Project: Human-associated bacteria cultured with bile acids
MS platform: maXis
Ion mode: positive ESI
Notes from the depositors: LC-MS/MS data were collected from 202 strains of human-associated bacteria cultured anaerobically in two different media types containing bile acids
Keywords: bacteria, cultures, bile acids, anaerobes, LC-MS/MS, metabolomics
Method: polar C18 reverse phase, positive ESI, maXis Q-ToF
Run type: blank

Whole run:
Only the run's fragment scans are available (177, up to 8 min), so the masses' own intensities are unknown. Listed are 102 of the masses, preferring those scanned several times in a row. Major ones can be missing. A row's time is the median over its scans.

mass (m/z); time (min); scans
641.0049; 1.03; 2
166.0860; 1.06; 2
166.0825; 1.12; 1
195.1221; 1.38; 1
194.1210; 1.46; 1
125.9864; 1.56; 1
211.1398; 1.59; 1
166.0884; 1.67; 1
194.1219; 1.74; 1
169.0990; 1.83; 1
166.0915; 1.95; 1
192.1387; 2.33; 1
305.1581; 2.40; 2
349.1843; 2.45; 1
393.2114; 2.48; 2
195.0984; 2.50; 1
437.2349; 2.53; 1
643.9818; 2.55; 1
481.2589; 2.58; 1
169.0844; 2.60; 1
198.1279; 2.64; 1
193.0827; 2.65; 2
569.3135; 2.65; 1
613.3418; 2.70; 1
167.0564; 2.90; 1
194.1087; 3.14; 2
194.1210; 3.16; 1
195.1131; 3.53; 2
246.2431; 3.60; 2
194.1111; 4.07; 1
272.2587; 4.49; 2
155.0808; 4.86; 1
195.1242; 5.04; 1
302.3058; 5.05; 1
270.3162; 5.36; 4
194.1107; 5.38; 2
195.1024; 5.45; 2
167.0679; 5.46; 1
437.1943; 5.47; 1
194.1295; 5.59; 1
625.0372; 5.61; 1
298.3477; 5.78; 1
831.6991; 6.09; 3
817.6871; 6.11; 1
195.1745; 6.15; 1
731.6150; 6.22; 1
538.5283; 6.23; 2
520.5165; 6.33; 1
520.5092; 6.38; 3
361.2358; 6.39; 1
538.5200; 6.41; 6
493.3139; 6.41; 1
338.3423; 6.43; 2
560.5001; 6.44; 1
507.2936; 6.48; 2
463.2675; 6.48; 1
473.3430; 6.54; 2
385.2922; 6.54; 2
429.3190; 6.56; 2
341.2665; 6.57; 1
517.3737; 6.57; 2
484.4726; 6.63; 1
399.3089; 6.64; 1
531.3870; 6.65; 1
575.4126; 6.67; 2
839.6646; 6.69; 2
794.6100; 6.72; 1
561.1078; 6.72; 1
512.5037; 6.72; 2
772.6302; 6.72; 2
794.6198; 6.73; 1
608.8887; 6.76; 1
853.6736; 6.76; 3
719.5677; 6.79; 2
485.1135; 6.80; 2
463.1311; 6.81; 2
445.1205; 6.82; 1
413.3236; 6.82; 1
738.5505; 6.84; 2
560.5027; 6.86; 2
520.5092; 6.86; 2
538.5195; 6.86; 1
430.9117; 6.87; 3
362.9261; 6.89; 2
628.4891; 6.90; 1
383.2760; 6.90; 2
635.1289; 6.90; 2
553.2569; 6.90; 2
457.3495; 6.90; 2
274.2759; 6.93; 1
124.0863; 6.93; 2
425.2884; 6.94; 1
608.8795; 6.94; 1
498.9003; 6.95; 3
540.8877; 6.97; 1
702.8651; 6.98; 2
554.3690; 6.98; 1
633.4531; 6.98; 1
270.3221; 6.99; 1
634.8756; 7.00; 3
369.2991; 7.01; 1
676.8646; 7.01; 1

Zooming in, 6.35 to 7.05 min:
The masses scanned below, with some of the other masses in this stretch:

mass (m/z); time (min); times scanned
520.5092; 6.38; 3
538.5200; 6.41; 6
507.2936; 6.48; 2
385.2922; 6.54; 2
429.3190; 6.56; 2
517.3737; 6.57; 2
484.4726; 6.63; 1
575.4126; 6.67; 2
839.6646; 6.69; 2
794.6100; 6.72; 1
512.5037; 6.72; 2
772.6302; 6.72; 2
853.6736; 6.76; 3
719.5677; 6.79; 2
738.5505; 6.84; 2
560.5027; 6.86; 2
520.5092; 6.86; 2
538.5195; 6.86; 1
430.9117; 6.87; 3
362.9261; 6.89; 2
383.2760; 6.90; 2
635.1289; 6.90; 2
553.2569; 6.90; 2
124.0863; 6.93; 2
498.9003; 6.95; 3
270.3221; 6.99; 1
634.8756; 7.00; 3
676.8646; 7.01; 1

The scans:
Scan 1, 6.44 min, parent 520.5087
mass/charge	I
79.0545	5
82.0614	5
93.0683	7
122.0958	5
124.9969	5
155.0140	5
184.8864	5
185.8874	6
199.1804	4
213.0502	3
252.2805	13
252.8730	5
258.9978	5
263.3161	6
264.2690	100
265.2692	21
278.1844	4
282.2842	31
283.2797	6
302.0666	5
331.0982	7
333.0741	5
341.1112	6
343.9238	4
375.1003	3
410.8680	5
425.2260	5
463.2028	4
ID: Lipid: Cer 18:1;O2/16:0 (C34H67NO3, [M+H-H2O]+).
Annotated peaks:
  264.2690 C18H34N+
  122.0958 C8H12N+
  79.0545 C6H7+

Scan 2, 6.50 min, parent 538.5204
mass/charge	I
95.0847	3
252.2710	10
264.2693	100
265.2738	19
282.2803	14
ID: Elutes with scan 1, and together they fit one molecule, C34H67NO3, as [M+H-H2O]+ there and [M+H]+ here. ceramide; Cer 18:1;O2/16:0; C34H67NO3; [M+H]+.
Annotated peaks:
  282.2803 C18H36NO+
  264.2693 C18H34N+

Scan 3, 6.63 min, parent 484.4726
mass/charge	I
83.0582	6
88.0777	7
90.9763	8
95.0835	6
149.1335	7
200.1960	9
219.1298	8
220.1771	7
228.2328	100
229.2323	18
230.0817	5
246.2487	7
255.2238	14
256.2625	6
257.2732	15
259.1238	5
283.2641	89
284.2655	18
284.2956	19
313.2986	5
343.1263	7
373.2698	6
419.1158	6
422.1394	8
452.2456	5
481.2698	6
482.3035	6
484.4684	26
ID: Ion formula C30H62NO3+; adduct and structure open. (p = 0.96).
Annotated peaks:
  484.4684 C30H62NO3+ (precursor)
  284.2956 C18H38NO+
  283.2641 C18H35O2+
  256.2625 C16H34NO+
  228.2328 C14H30NO+

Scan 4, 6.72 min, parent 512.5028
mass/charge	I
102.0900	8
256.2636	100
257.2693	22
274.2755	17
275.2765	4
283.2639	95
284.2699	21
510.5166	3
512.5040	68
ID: Ion formula C32H66NO3+; adduct and structure open. (p = 0.94).
Annotated peaks:
  512.5040 C32H66NO3+ (precursor)
  283.2639 C18H35O2+
  274.2755 C16H36NO2+
  256.2636 C16H34NO+

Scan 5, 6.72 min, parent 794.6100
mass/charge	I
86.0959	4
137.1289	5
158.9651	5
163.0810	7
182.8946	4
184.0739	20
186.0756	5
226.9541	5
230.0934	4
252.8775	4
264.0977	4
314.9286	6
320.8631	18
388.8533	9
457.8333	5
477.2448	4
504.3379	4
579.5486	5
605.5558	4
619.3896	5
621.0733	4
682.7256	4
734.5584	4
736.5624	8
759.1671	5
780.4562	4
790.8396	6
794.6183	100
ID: Lipid: PC O-38:5 (C46H84NO7P, [M+H]+). Sum composition; the individual chains are not resolved.
Annotated peaks:
  736.5624 C43H79NO6P+ (loss of C3H6O)
  734.5584 C44H79O6P+•
  605.5558 C42H71NO+•
  579.5486 C41H71O+
  504.3379 C30H49O4P+•
  230.0934 C10H17NO3P+
  184.0739 C5H15NO4P+
  86.0959 C5H12N+

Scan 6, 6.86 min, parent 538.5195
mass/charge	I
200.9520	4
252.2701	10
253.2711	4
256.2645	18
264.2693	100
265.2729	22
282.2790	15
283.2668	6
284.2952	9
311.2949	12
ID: The fragments point to ceramide: Cer 18:1;O2/16:0, C34H67NO3, [M+H]+.
Annotated peaks:
  311.2949 C20H39O2+
  284.2952 C18H38NO+
  282.2790 C18H36NO+
  264.2693 C18H34N+
  256.2645 C16H34NO+

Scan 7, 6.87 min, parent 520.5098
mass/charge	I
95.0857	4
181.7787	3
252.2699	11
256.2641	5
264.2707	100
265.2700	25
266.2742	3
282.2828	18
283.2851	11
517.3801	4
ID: Comes out with scan 6, and the two masses fit one molecule, C34H67NO3, as [M+H]+ there and [M+H-H2O]+ here. Cer 18:1;O2/16:0, C34H67NO3, [M+H-H2O]+; ceramide by its class-specific fragments. Double-bond positions are not determined.
Annotated peaks:
  256.2641 C16H34NO+
  252.2699 C17H34N+
  95.0857 C7H11+

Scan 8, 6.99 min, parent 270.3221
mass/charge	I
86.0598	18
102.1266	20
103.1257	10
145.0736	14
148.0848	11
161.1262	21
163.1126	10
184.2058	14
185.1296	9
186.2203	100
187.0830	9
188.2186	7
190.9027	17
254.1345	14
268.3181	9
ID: Formula: undetermined. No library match.

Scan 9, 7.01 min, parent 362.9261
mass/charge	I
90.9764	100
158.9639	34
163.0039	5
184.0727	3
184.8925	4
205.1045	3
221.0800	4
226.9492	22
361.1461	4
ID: Reads as salt cluster ion. (p = 0.80)

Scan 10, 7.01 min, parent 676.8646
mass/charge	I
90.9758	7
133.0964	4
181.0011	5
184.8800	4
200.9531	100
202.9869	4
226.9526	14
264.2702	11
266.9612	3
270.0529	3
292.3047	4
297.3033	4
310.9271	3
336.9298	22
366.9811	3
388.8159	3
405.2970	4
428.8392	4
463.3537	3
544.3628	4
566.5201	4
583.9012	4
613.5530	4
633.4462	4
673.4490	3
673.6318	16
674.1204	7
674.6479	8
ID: Reads as inorganic or metal-containing ion. A better scan would help confirm this. (p = 0.78)

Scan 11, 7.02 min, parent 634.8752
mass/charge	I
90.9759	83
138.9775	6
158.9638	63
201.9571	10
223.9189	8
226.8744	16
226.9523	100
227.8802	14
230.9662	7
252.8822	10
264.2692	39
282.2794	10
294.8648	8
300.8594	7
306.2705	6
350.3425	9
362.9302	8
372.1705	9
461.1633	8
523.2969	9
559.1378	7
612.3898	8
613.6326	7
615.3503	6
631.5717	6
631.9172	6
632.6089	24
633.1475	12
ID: Reads as salt cluster ion. (p = 0.65)

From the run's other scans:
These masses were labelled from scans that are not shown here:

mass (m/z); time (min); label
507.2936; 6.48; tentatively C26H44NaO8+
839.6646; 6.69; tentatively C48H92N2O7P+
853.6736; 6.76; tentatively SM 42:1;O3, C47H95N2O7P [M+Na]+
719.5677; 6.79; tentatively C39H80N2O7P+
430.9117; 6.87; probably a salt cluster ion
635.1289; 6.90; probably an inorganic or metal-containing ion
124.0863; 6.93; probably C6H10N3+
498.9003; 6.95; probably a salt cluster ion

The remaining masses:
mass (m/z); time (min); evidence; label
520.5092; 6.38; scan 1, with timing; probably [M+H-H2O]+ of the molecule that gives 538.5200 (Cer 18:1;O2/16:0)
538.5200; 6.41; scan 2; Cer 18:1;O2/16:0, C34H67NO3 [M+H]+
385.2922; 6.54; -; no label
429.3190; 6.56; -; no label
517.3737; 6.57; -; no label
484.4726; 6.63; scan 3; C30H62NO3+
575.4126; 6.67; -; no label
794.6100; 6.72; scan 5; PC O-38:5, C46H84NO7P [M+H]+
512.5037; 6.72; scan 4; C32H66NO3+
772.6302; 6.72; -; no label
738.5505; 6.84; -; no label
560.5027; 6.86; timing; probably [M+Na]+ of the molecule that gives 538.5195 (Cer 18:1;O2/16:0)
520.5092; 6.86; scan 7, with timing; probably [M+H-H2O]+ of the molecule that gives 538.5195 (Cer 18:1;O2/16:0)
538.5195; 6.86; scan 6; Cer 18:1;O2/16:0, C34H67NO3 [M+H]+
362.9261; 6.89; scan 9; probably a salt cluster ion
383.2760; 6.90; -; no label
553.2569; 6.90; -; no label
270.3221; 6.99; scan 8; no label
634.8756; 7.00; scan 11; probably a salt cluster ion
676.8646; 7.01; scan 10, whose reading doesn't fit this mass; no label

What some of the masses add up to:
- At 6.41 min, 2 masses probably come from one molecule, Cer 18:1;O2/16:0 (C34H67NO3): 538.5200 [M+H]+ and 520.5092 [M+H-H2O]+.
- At 6.86 min, 3 masses probably come from one molecule, Cer 18:1;O2/16:0 (C34H67NO3): 538.5195 [M+H]+, 560.5027 [M+Na]+ and 520.5092 [M+H-H2O]+.